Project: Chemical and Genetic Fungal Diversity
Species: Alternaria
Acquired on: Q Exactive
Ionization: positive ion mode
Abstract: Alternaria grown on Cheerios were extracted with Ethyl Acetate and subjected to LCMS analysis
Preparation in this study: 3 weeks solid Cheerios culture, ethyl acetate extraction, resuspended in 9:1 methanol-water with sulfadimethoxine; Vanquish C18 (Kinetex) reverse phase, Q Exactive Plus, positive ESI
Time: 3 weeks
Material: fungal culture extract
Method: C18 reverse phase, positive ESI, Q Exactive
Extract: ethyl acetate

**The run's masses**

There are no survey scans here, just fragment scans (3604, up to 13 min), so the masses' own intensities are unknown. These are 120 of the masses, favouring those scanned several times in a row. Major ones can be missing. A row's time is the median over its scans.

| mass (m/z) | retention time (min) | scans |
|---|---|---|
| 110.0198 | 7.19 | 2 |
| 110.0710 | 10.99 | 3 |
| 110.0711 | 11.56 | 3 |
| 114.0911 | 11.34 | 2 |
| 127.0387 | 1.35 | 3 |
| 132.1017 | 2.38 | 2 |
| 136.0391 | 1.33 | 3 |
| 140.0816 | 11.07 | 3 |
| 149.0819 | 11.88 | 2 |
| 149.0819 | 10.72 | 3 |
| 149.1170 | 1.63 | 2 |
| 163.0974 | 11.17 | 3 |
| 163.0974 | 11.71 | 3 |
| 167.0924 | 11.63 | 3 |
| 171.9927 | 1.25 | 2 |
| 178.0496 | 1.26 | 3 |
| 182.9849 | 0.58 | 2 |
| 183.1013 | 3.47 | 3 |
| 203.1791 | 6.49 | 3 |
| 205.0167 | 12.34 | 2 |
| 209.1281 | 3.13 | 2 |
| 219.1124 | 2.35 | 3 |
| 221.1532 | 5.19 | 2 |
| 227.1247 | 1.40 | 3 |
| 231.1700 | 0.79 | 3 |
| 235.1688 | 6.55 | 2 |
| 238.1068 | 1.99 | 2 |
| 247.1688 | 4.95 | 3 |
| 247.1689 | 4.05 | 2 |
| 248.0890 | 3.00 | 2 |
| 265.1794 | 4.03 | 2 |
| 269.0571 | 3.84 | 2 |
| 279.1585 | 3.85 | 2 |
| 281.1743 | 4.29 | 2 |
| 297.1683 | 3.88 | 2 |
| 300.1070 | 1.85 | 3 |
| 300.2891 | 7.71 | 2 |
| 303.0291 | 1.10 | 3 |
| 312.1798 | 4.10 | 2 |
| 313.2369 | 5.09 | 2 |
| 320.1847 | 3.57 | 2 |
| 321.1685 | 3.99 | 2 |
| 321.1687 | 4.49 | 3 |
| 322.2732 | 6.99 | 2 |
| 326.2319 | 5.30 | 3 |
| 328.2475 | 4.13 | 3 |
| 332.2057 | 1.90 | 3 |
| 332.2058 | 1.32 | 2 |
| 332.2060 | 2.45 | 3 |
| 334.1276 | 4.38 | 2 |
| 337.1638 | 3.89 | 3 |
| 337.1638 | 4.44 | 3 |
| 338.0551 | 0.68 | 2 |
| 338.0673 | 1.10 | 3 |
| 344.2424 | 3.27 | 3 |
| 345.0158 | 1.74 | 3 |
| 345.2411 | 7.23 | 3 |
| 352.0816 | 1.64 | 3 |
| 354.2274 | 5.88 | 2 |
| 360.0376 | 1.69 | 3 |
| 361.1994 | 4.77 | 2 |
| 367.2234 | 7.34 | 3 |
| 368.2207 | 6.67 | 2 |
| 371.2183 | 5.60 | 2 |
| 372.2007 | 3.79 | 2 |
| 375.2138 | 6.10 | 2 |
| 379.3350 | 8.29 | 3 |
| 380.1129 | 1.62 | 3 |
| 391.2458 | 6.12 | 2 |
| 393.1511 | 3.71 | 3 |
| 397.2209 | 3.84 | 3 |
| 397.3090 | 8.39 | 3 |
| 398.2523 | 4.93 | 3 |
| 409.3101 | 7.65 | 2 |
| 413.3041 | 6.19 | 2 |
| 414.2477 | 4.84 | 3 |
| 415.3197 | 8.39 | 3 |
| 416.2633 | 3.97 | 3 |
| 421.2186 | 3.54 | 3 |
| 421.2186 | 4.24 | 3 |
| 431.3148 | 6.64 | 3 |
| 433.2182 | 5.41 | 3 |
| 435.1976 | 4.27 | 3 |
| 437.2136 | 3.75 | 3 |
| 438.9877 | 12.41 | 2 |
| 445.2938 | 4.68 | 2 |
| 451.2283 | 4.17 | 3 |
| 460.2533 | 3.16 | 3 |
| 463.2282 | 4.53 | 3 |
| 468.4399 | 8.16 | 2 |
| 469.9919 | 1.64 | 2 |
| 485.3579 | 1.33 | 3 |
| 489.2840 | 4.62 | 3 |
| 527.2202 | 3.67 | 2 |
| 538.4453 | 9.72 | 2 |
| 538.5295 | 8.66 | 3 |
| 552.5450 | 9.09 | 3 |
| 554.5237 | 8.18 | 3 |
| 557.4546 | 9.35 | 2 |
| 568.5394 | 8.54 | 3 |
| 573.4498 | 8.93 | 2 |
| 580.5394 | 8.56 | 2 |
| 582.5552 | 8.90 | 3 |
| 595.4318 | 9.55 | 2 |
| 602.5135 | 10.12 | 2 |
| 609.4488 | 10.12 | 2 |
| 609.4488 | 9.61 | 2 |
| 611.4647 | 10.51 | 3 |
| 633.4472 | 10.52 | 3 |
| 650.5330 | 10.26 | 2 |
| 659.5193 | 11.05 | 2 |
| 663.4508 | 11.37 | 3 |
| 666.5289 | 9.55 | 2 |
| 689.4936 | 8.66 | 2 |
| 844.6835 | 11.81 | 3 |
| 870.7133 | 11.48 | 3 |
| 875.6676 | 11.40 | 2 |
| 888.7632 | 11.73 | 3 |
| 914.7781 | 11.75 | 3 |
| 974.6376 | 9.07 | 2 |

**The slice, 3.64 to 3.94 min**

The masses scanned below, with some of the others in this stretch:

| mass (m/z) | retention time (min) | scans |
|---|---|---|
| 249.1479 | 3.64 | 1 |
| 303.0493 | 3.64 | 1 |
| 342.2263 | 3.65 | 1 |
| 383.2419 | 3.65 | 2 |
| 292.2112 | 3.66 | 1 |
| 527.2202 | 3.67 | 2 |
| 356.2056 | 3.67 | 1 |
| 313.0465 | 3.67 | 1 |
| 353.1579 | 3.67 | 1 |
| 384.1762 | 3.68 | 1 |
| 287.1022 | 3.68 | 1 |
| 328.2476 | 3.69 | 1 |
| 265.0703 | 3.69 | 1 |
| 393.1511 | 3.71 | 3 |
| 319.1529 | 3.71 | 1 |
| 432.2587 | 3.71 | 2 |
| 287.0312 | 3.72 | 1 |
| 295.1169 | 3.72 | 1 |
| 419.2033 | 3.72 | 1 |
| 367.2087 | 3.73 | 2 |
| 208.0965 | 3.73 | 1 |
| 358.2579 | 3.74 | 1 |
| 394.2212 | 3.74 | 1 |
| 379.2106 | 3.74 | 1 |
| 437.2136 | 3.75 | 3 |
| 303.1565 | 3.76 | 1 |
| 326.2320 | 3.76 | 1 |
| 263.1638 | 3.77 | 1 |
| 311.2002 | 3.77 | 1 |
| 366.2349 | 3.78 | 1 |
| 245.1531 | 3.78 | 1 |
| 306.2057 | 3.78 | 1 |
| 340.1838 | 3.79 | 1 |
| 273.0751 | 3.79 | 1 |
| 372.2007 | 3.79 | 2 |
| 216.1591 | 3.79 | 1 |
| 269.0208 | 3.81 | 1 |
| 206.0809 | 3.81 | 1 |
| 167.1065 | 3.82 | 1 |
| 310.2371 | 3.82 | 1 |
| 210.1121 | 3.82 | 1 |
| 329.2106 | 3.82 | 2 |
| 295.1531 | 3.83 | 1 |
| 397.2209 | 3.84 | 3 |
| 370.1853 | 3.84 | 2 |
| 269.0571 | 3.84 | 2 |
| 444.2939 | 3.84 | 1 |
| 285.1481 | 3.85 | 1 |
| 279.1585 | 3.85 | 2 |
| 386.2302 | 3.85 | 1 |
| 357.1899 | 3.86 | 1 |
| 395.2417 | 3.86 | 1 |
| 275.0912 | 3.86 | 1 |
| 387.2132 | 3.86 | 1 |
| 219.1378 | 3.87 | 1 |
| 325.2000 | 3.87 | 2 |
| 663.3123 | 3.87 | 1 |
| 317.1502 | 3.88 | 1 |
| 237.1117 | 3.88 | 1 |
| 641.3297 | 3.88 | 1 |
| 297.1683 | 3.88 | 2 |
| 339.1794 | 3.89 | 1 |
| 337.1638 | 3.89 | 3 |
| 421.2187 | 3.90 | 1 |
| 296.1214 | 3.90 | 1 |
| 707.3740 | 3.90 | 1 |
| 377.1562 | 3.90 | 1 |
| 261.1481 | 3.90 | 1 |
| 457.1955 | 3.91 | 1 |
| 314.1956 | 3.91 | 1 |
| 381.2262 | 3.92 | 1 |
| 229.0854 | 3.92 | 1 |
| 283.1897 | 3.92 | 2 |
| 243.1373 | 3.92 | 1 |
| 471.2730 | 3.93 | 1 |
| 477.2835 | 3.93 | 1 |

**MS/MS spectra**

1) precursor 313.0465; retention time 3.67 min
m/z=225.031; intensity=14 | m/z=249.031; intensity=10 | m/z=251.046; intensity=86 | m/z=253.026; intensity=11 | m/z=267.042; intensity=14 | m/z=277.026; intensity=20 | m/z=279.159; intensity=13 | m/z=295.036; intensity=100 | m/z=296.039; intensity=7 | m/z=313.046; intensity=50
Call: Likely formula C14H13ClO6 ([M+H]+, ion C14H14ClO6+). Confidence 0.85.
Annotated peaks: 313.046 = C14H14ClO6+ (precursor); 295.036 = C14H12ClO5+ loss of H2O; 277.026 = C14H10ClO4+ loss of 2 H2O; 267.042 = C13H12ClO4+ loss of CH2O2; 253.026 = C12H10ClO4+ loss of C2H4O2; 251.046 = C13H12ClO3+ loss of CH2O3; 249.031 = C13H10ClO3+ loss of CH2O2 + H2O; 225.031 = C11H10ClO3+ loss of C3H4O3

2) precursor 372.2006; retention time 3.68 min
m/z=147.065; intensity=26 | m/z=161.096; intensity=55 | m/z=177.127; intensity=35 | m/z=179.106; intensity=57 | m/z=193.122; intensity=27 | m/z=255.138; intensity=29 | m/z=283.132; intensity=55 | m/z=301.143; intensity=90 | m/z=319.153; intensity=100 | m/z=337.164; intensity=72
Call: Likely formula C18H26O7 ([M+NH4]+, ion C18H30NO7+). Confidence 0.99.
Annotated peaks: 337.164 = C18H25O6+ loss of H2O + NH3; 319.153 = C18H23O5+ loss of 2 H2O + NH3; 301.143 = C18H21O4+; 283.132 = C18H19O3+; 255.138 = C17H19O2+; 193.122 = C12H17O2+ loss of C6H13NO5; 179.106 = C11H15O2+ loss of C7H15NO5; 177.127 = C12H17O+ loss of C6H13NO6; 161.096 = C11H13O+; 147.065 = C6H11O4+

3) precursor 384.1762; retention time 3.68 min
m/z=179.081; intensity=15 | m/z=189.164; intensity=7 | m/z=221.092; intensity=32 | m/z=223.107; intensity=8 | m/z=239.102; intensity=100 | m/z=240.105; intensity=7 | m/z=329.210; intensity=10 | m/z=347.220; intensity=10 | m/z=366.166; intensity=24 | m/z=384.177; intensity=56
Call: Likely formula C17H25N3O7 ([M+H]+, ion C17H26N3O7+). Confidence 0.84.
Annotated peaks: 384.177 = C17H26N3O7+ (precursor); 366.166 = C17H24N3O6+ loss of H2O; 239.102 = C11H15N2O4+ loss of C6H11NO3; 223.107 = C11H15N2O3+ loss of C6H11NO4; 221.092 = C11H13N2O3+ loss of C6H13NO4; 189.164 = C14H21+ loss of C3H5N3O7; 179.081 = C9H11N2O2+

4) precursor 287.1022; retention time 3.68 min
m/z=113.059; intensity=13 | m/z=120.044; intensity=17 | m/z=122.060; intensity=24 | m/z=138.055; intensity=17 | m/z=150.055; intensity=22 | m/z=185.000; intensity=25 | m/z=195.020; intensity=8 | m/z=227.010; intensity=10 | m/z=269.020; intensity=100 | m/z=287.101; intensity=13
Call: Fragments with one fitting formula: 138.055 C7H8NO2+, 122.060 C7H8NO+, 113.059 C6H9O2+.

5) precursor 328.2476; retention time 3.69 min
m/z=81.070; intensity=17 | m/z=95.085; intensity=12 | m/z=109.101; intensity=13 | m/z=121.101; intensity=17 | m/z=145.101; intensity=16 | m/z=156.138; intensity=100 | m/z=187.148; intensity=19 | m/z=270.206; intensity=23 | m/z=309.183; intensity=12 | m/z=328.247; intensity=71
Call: Likely formula C18H33NO4 ([M+H]+, ion C18H34NO4+). Confidence 0.72.
Annotated peaks: 328.247 = C18H34NO4+ (precursor); 270.206 = C15H28NO3+ loss of C3H6O; 156.138 = C9H18NO+ loss of C9H16O3; 145.101 = C11H13+; 109.101 = C8H13+; 95.085 = C7H11+; 81.070 = C6H9+

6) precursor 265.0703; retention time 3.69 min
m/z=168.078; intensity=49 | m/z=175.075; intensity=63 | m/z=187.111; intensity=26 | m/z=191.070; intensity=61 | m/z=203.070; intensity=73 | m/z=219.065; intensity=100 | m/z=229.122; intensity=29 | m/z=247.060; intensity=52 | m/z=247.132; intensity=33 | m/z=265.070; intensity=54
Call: Likely formula C13H12O6 ([M+H]+, ion C13H13O6+). Confidence 0.81.
Annotated peaks: 265.070 = C13H13O6+ (precursor); 247.060 = C13H11O5+ loss of H2O; 219.065 = C12H11O4+ loss of CH2O2; 203.070 = C12H11O3+ loss of CH2O3; 191.070 = C11H11O3+ loss of C2H2O3; 175.075 = C11H11O2+ loss of C2H2O4

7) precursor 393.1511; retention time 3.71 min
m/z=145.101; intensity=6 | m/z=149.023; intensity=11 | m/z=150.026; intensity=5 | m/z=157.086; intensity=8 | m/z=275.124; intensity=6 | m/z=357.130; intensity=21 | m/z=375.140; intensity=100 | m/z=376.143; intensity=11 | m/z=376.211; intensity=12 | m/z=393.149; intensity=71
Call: Likely formula C18H26O8 ([M+Na]+, ion C18H26NaO8+). Confidence 0.93.
Annotated peaks: 393.149 = C18H26NaO8+ (precursor); 375.140 = C18H24NaO7+ loss of H2O; 157.086 = C8H13O3+; 149.023 = C8H5O3+; 145.101 = C11H13+
Chance of each structure for C18H26O8 [M+Na]+: O=C(O)C1CCC(CCC2CCC(C(=O)O)C(C(=O)O)C2)CC1C(=O)O (0.07); O=C(O)CCC1(CCC(=O)O)C=CCCC1(CCC(=O)O)CCC(=O)O (in silico) (0.05); C=CCCCCCCCCC1CC2(OC(=O)C(O)C2(O)C(=O)O)C(=O)O1 (0.04); CC(C1CCCC(C(=O)O)C1C(=O)O)C1CCCC(C(=O)O)C1C(=O)O (0.04); not listed (0.80)

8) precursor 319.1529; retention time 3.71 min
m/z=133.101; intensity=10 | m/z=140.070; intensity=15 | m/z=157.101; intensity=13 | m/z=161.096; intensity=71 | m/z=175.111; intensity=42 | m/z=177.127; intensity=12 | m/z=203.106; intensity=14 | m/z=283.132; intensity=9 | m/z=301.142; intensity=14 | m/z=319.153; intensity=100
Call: Ion formula C18H23O5+; adduct and structure open. Confidence 1.00.
Annotated peaks: 319.153 = C18H23O5+ (precursor); 301.142 = C18H21O4+ loss of H2O; 283.132 = C18H19O3+ loss of 2 H2O; 203.106 = C13H15O2+ loss of C5H8O3; 177.127 = C12H17O+ loss of C6H6O4; 175.111 = C12H15O+ loss of C6H8O4; 161.096 = C11H13O+ loss of C7H10O4; 157.101 = C12H13+ loss of C6H10O5

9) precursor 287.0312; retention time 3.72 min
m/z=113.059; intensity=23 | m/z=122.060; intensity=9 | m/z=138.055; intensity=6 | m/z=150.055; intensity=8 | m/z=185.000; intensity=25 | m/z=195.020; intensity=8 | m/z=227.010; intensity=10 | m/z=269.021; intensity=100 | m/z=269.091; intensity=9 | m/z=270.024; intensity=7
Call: Neutral losses: H2O to 269.021. Tentative formulas, best first: C11H12O7P+, score 0.85; C12H12ClO6+, score 0.15. If right, neutral C11H11O7P, [M+H]+. Assuming C11H12O7P+: assigned product ions: 269.021 C11H10O6P+, 227.010 C9H8O5P+, 195.020 C9H8O3P+, 185.000 C7H6O4P+, 113.059 C6H9O2+.

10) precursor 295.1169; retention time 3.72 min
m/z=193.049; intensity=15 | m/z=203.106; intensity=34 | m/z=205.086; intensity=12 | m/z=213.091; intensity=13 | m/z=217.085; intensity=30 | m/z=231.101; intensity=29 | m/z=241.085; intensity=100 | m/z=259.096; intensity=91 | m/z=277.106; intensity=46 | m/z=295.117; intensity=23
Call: Ion formula C15H19O6+; adduct and structure open. Confidence 1.00.
Annotated peaks: 295.117 = C15H19O6+ (precursor); 277.106 = C15H17O5+ loss of H2O; 259.096 = C15H15O4+ loss of 2 H2O; 241.085 = C15H13O3+ loss of 3 H2O; 231.101 = C14H15O3+ loss of CH2O2 + H2O; 217.085 = C13H13O3+ loss of C2H6O3; 213.091 = C14H13O2+; 205.086 = C12H13O3+ loss of C3H6O3; 203.106 = C13H15O2+ loss of C2H4O4; 193.049 = C10H9O4+ loss of C5H10O2

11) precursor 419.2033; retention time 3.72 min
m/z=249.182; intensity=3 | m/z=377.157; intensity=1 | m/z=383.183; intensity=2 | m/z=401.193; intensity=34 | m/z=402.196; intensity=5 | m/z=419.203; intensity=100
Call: Likely formula C21H32O7 ([M+Na]+, ion C21H32NaO7+). Confidence 0.79.
Annotated peaks: 419.203 = C21H32NaO7+ (precursor); 401.193 = C21H30NaO6+ loss of H2O; 249.182 = C14H26NaO2+ loss of C7H6O5

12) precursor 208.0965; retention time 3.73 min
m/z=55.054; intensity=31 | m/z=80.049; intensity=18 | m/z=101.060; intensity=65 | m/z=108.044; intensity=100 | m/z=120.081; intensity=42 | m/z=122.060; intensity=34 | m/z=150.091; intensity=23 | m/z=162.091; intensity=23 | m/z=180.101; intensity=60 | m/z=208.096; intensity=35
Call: Ion formula C11H14NO3+; adduct and structure open. Confidence 0.99.
Annotated peaks: 208.096 = C11H14NO3+ (precursor); 180.101 = C10H14NO2+ loss of CO; 162.091 = C10H12NO+ loss of CH2O2; 150.091 = C9H12NO+ loss of C2H2O2; 122.060 = C7H8NO+ loss of C4H6O2; 120.081 = C8H10N+ loss of C3H4O3; 108.044 = C6H6NO+ loss of C5H8O2; 101.060 = C5H9O2+ loss of C6H5NO; 80.049 = C5H6N+ loss of C6H8O3; 55.054 = C4H7+ loss of C7H7NO3
Chance of each structure: 5-[2-formyl-5-(hydroxymethyl)pyrrol-1-yl]pentanoic acid, O=Cc1ccc(CO)n1CCCCC(=O)O as [M+H-H2O]+ (in silico) (0.06); CC(C)C1C(=O)OCc2ccc(C=O)n21 as [M+H]+ (0.06); CC(CC(=O)O)Cn1c(C=O)ccc1CO as [M+H-H2O]+ (in silico) (0.03); not listed (0.85)

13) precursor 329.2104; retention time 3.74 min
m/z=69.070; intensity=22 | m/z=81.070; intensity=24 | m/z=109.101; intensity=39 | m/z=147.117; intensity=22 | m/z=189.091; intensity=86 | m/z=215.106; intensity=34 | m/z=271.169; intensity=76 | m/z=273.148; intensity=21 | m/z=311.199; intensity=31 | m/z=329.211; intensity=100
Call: Ion formula C21H29O3+; adduct and structure open. Confidence 1.00.
Annotated peaks: 329.211 = C21H29O3+ (precursor); 311.199 = C21H27O2+ loss of H2O; 273.148 = C17H21O3+ loss of C4H8; 271.169 = C18H23O2+ loss of C3H6O; 215.106 = C14H15O2+ loss of C7H14O; 189.091 = C12H13O2+ loss of C9H16O; 109.101 = C8H13+; 81.070 = C6H9+; 69.070 = C5H9+

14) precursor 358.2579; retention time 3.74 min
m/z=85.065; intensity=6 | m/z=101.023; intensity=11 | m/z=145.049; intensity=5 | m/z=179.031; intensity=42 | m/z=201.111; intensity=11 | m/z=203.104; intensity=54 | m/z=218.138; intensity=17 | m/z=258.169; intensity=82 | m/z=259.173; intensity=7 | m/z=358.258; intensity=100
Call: Ion formula probably C19H36NO5+. Confidence 0.59.
Annotated peaks: 358.258 = C19H36NO5+ (precursor); 258.169 = C13H24NO4+ loss of C6H12O; 218.138 = C10H20NO4+ loss of C9H16O; 201.111 = C10H17O4+ loss of C9H19NO; 145.049 = C6H9O4+; 101.023 = C4H5O3+; 85.065 = C5H9O+
Chance of each structure for C19H35NO5 [M+H]+: CCC(CC)(C(=O)OC)C(=O)OCCN1C(C)(C)CC(O)CC1(C)C (0.11); CCCCOC(=O)CCC(=O)OCCN1C(C)(C)CC(O)CC1(C)C (in silico) (0.08); not listed (0.81)

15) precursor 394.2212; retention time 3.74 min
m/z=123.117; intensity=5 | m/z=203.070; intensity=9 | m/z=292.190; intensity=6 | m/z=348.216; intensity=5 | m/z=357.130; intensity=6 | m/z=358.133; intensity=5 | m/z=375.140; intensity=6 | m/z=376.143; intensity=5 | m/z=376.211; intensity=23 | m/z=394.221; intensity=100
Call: Likely formula C21H31NO6 ([M+H]+, ion C21H32NO6+). Confidence 0.85.
Annotated peaks: 394.221 = C21H32NO6+ (precursor); 376.211 = C21H30NO5+ loss of H2O; 348.216 = C20H30NO4+ loss of CH2O2; 292.190 = C17H26NO3+ loss of C4H6O3; 203.070 = C12H11O3+ loss of C9H21NO3; 123.117 = C9H15+

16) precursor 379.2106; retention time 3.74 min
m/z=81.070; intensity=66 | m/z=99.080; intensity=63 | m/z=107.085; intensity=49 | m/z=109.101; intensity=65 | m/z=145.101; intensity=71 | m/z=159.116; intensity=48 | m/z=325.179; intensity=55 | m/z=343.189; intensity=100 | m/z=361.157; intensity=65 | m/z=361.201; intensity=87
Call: Ion formula C21H31O6+; adduct and structure open. Confidence 0.99.
Annotated peaks: 361.201 = C21H29O5+ loss of H2O; 343.189 = C21H27O4+ loss of 2 H2O; 325.179 = C21H25O3+ loss of 3 H2O; 159.116 = C12H15+; 145.101 = C11H13+; 109.101 = C8H13+; 107.085 = C8H11+; 99.080 = C6H11O+; 81.070 = C6H9+

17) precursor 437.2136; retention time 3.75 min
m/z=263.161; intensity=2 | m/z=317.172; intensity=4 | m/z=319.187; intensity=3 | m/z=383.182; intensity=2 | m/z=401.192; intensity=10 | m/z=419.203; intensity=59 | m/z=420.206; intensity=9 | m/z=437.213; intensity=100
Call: Likely formula C21H34O8 ([M+Na]+, ion C21H34NaO8+). Confidence 0.98.
Annotated peaks: 437.213 = C21H34NaO8+ (precursor); 419.203 = C21H32NaO7+ loss of H2O; 319.187 = C17H28NaO4+ loss of C4H6O4; 317.172 = C17H26NaO4+ loss of C4H8O4; 263.161 = C14H24NaO3+ loss of C7H10O5

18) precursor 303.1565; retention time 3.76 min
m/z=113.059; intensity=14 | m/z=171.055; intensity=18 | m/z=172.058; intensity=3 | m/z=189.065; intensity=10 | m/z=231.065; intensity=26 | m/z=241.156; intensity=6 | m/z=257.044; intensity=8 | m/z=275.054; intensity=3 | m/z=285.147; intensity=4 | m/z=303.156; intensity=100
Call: Fragments with one fitting formula: 113.059 C6H9O2+.

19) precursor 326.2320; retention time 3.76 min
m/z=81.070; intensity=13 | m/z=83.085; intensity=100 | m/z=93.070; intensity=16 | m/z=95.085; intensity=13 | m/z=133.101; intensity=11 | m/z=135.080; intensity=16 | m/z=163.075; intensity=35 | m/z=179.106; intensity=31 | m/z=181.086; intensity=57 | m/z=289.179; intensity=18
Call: Ion formula C18H32NO4+; adduct and structure open. Confidence 0.98.
Annotated peaks: 181.086 = C10H13O3+ loss of C8H19NO; 179.106 = C11H15O2+ loss of C7H17NO2; 163.075 = C10H11O2+; 135.080 = C9H11O+ loss of C9H21NO3; 95.085 = C7H11+; 93.070 = C7H9+; 83.085 = C6H11+; 81.070 = C6H9+

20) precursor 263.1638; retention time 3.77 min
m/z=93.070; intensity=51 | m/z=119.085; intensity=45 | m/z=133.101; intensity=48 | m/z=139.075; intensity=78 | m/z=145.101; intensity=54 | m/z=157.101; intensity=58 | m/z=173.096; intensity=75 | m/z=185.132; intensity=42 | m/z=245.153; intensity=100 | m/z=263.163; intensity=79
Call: Ion formula C16H23O3+; adduct and structure open. Confidence 1.00.
Annotated peaks: 263.163 = C16H23O3+ (precursor); 245.153 = C16H21O2+ loss of H2O; 185.132 = C14H17+ loss of C2H6O3; 173.096 = C12H13O+ loss of C4H10O2; 157.101 = C12H13+ loss of C4H10O3; 145.101 = C11H13+ loss of C5H10O3; 139.075 = C8H11O2+ loss of C8H12O; 119.085 = C9H11+ loss of C7H12O3; 93.070 = C7H9+ loss of C9H14O3

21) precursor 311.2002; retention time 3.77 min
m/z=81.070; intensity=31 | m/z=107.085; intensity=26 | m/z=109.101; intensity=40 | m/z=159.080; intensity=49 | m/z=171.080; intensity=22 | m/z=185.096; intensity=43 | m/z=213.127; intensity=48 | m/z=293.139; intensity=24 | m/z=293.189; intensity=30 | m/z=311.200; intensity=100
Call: Ion formula probably C21H27O2+. Confidence 0.86.
Annotated peaks: 311.200 = C21H27O2+ (precursor); 293.189 = C21H25O+ loss of H2O; 213.127 = C15H17O+ loss of C6H10O; 185.096 = C13H13O+ loss of C8H14O; 171.080 = C12H11O+ loss of C9H16O; 159.080 = C11H11O+ loss of C10H16O; 109.101 = C8H13+; 107.085 = C8H11+; 81.070 = C6H9+

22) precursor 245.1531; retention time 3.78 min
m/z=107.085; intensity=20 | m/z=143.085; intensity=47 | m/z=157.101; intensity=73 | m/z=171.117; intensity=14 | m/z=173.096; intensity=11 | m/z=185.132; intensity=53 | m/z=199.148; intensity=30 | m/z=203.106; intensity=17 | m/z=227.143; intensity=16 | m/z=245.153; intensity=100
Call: Neutral losses: H2O to 227.143, C3H6 to 203.106, CH2O2 to 199.148, C2H4O2 to 185.132. Fragments with one fitting formula: 171.117 C13H15+, 157.101 C12H13+, 143.085 C11H11+, 107.085 C8H11+.

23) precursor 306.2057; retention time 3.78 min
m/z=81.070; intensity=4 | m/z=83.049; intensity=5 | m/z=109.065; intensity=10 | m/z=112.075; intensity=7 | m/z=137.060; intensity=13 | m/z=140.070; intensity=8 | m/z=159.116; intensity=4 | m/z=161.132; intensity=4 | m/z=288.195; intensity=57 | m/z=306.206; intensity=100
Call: Ion formula C18H28NO3+; adduct and structure open. Confidence 1.00.
Annotated peaks: 306.206 = C18H28NO3+ (precursor); 288.195 = C18H26NO2+ loss of H2O; 161.132 = C12H17+ loss of C6H11NO3; 159.116 = C12H15+ loss of C6H13NO3; 140.070 = C7H10NO2+ loss of C11H18O; 137.060 = C8H9O2+ loss of C10H19NO; 112.075 = C6H10NO+ loss of C12H18O2; 109.065 = C7H9O+ loss of C11H19NO2; 83.049 = C5H7O+; 81.070 = C6H9+

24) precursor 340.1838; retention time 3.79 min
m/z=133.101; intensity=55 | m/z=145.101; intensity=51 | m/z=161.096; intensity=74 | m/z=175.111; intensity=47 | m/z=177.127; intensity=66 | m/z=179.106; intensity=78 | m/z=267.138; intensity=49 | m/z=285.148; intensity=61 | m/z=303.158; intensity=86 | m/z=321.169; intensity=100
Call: Fragments with one fitting formula: 145.101 C11H13+.

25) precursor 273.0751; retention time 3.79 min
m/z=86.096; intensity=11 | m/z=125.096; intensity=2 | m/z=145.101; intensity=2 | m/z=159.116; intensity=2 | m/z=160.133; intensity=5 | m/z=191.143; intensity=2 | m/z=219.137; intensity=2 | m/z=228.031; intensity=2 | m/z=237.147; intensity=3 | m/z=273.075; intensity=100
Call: Fragments with one fitting formula: 86.096 C5H12N+. Commonly read as 86.096 (leucine or isoleucine immonium), though other structures fit.

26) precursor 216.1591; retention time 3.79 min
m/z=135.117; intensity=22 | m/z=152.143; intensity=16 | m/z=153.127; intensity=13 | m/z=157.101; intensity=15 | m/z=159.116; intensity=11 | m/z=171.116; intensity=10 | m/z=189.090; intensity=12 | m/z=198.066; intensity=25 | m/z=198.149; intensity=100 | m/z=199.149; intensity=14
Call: Ion formula C11H22NO3+; adduct and structure open. Confidence 1.00.
Annotated peaks: 198.149 = C11H20NO2+ loss of H2O; 153.127 = C10H17O+ loss of CH5NO2; 152.143 = C10H18N+ loss of CH2O2 + H2O; 135.117 = C10H15+

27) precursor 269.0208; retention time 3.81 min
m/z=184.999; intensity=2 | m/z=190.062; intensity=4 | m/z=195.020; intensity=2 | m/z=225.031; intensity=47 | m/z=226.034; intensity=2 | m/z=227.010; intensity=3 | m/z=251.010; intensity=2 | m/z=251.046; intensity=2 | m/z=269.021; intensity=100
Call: Likely metal adduct ion. Confidence 0.59.

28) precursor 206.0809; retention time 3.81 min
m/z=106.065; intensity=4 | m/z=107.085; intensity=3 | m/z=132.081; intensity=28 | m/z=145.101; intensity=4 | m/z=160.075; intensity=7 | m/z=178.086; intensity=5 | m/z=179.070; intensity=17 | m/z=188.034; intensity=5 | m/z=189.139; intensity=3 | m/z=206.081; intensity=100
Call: Ion formula C11H12NO3+; adduct and structure open. Confidence 0.98.
Annotated peaks: 206.081 = C11H12NO3+ (precursor); 179.070 = C10H11O3+ loss of HCN; 178.086 = C10H12NO2+ loss of CO; 160.075 = C10H10NO+ loss of CH2O2; 132.081 = C9H10N+ loss of C2H2O3; 107.085 = C8H11+ loss of C3HNO3; 106.065 = C7H8N+ loss of C4H4O3

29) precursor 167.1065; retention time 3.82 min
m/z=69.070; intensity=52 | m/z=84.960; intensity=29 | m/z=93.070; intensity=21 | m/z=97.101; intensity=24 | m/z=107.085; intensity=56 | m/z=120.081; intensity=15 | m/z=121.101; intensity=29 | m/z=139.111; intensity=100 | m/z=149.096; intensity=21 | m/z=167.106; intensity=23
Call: The ion is best explained as C10H15O2+.
Annotated peaks: 167.106 = C10H15O2+ (precursor); 149.096 = C10H13O+ loss of H2O; 139.111 = C9H15O+ loss of CO; 107.085 = C8H11+ loss of C2H4O2; 97.101 = C7H13+ loss of C3H2O2; 93.070 = C7H9+ loss of C3H6O2; 69.070 = C5H9+ loss of C5H6O2

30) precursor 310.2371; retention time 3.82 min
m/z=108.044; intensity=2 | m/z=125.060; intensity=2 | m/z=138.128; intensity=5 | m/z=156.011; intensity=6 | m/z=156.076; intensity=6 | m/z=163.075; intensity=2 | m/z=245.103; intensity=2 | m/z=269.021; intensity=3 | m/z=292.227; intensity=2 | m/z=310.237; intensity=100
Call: Ion formula probably C18H32NO3+. Confidence 0.69.
Annotated peaks: 310.237 = C18H32NO3+ (precursor); 292.227 = C18H30NO2+ loss of H2O; 163.075 = C10H11O2+; 138.128 = C9H16N+ loss of C9H16O3; 125.060 = C7H9O2+ loss of C11H23NO; 108.044 = C6H6NO+

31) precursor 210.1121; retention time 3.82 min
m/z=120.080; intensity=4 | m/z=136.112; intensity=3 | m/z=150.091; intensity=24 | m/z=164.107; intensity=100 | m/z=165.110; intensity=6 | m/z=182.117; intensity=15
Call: Ion formula C11H16NO3+; adduct and structure open. Confidence 1.00.
Annotated peaks: 182.117 = C10H16NO2+ loss of CO; 164.107 = C10H14NO+ loss of CH2O2; 150.091 = C9H12NO+ loss of C2H4O2

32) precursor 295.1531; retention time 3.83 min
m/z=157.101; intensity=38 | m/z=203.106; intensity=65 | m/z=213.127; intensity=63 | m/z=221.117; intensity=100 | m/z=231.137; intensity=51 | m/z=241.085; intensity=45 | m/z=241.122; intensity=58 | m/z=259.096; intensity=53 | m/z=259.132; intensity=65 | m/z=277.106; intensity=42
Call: Likely formula C16H22O5 ([M+H]+, ion C16H23O5+). Confidence 0.85.
Annotated peaks: 259.132 = C16H19O3+ loss of 2 H2O; 241.122 = C16H17O2+ loss of 3 H2O; 231.137 = C15H19O2+ loss of CH2O2 + H2O; 221.117 = C13H17O3+ loss of C3H6O2; 213.127 = C15H17O+; 203.106 = C13H15O2+ loss of C3H8O3; 157.101 = C12H13+ loss of C4H10O5

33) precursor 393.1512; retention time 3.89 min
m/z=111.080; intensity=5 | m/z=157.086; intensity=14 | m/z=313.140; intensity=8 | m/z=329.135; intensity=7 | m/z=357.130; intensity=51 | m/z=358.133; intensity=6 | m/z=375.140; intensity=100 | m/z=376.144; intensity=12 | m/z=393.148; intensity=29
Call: Likely formula C18H26O8 ([M+Na]+, ion C18H26NaO8+). Confidence 0.96.
Annotated peaks: 393.148 = C18H26NaO8+ (precursor); 375.140 = C18H24NaO7+ loss of H2O; 329.135 = C17H22NaO5+ loss of CH2O2 + H2O; 313.140 = C17H22NaO4+ loss of CH4O4; 157.086 = C8H13O3+; 111.080 = C7H11O+
Chance of each structure for C18H26O8 [M+Na]+: O=C(O)C1CCC(CCC2CCC(C(=O)O)C(C(=O)O)C2)CC1C(=O)O (0.07); O=C(O)CCC1(CCC(=O)O)C=CCCC1(CCC(=O)O)CCC(=O)O (in silico) (0.05); C=CCCCCCCCCC1CC2(OC(=O)C(O)C2(O)C(=O)O)C(=O)O1 (0.04); CC(C1CCCC(C(=O)O)C1C(=O)O)C1CCCC(C(=O)O)C1C(=O)O (0.04); not listed (0.80)

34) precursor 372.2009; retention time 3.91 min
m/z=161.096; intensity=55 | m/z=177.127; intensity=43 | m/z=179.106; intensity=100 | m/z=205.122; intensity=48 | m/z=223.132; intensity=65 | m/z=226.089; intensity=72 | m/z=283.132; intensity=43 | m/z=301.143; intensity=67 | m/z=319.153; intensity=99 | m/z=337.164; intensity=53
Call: Likely formula C18H26O7 ([M+NH4]+, ion C18H30NO7+). Confidence 0.95.
Annotated peaks: 337.164 = C18H25O6+ loss of H2O + NH3; 319.153 = C18H23O5+ loss of 2 H2O + NH3; 301.143 = C18H21O4+; 283.132 = C18H19O3+; 223.132 = C13H19O3+ loss of C5H11NO4; 205.122 = C13H17O2+ loss of C5H13NO5; 179.106 = C11H15O2+ loss of C7H15NO5; 177.127 = C12H17O+ loss of C6H13NO6; 161.096 = C11H13O+

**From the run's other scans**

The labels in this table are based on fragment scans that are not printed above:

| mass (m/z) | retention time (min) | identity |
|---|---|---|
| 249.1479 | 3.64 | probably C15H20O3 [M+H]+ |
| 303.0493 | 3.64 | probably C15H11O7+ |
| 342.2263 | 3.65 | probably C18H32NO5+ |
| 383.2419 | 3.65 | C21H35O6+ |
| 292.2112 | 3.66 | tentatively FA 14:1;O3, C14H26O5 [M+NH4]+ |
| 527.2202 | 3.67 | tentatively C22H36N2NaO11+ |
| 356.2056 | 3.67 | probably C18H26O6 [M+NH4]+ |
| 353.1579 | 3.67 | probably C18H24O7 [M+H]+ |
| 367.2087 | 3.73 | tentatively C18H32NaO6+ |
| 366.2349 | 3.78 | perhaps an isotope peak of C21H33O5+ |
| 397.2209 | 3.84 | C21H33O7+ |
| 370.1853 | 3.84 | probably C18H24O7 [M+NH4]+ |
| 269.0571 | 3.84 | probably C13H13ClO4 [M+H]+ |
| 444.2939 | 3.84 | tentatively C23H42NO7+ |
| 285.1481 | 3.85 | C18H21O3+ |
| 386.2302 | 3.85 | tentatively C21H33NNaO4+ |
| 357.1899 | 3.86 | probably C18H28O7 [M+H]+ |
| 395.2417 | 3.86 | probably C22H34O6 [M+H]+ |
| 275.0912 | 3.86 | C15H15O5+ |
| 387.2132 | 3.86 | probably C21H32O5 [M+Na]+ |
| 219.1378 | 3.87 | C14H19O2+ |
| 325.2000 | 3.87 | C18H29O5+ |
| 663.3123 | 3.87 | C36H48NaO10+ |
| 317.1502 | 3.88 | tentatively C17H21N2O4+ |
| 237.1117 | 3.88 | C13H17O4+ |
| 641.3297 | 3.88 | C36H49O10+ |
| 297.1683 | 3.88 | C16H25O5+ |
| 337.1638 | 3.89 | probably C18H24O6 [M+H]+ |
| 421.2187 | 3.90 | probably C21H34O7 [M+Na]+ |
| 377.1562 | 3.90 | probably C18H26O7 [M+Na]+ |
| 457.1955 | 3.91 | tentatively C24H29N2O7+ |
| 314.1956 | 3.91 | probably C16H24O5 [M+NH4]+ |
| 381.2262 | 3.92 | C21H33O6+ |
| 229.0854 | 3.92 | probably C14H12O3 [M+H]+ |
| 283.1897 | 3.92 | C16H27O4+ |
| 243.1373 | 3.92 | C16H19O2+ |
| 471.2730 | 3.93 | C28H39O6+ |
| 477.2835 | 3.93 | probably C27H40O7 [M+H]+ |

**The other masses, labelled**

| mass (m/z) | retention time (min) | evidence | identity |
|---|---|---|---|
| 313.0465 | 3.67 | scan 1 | probably C14H13ClO6 [M+H]+ |
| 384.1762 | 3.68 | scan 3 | probably C17H25N3O7 [M+H]+ |
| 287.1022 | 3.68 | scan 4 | unknown |
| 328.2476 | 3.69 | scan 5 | probably C18H33NO4 [M+H]+ |
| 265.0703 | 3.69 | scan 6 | probably C13H12O6 [M+H]+ |
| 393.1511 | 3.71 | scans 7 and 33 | probably C18H26O8 [M+Na]+ |
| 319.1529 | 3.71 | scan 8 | C18H23O5+ |
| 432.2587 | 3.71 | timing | probably [M+NH4]+ of the molecule that gives 437.2136 (C21H34O8) |
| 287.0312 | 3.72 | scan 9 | unknown |
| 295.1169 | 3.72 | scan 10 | C15H19O6+ |
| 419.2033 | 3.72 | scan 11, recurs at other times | probably C21H32O7 [M+Na]+ (perhaps background, or a peak's tail) |
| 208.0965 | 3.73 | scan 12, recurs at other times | C11H14NO3+ (perhaps background, or a peak's tail) |
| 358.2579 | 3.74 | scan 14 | tentatively C19H36NO5+ |
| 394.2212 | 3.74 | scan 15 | probably C21H31NO6 [M+H]+ |
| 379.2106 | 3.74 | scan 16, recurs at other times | C21H31O6+ (perhaps background, or a peak's tail) |
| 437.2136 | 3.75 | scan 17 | probably C21H34O8 [M+Na]+ |
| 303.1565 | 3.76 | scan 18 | unknown |
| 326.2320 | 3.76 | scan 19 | C18H32NO4+ |
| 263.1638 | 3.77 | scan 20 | C16H23O3+ |
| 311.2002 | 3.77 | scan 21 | tentatively C21H27O2+ |
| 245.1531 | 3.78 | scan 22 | unknown |
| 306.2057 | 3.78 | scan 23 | C18H28NO3+ |
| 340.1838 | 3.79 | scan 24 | unknown |
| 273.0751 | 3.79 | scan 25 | unknown |
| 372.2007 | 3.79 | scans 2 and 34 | probably C18H26O7 [M+NH4]+ |
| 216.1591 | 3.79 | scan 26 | C11H22NO3+ |
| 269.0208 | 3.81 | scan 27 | probably a metal adduct ion |
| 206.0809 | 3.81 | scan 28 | C11H12NO3+ |
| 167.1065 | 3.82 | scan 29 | C10H15O2+ |
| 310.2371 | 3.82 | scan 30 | tentatively C18H32NO3+ |
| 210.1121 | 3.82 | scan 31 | C11H16NO3+ |
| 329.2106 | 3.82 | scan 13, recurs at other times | C21H29O3+ (perhaps background, or a peak's tail) |
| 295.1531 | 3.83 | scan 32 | probably C16H22O5 [M+H]+ |
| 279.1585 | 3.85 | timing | probably [M+H-H2O]+ of the molecule that gives 314.1956 (C16H24O5) |
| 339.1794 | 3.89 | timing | probably [M+H-H2O]+ of the molecule that gives 357.1899 (C18H28O7) |
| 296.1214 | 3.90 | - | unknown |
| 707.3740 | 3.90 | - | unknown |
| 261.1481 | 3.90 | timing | probably [M+H-2H2O]+ of the molecule that gives 314.1956 (C16H24O5) |

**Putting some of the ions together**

- At 3.75 min, 2 masses probably come from one molecule, C21H34O8: 437.2136 [M+Na]+ and 432.2587 [M+NH4]+.
- At 3.86 min, 2 masses probably come from one molecule, C18H28O7: 357.1899 [M+H]+ and 339.1794 [M+H-H2O]+.
- At 3.91 min, 3 masses probably come from one molecule, C16H24O5: 314.1956 [M+NH4]+, 279.1585 [M+H-H2O]+ and 261.1481 [M+H-2H2O]+.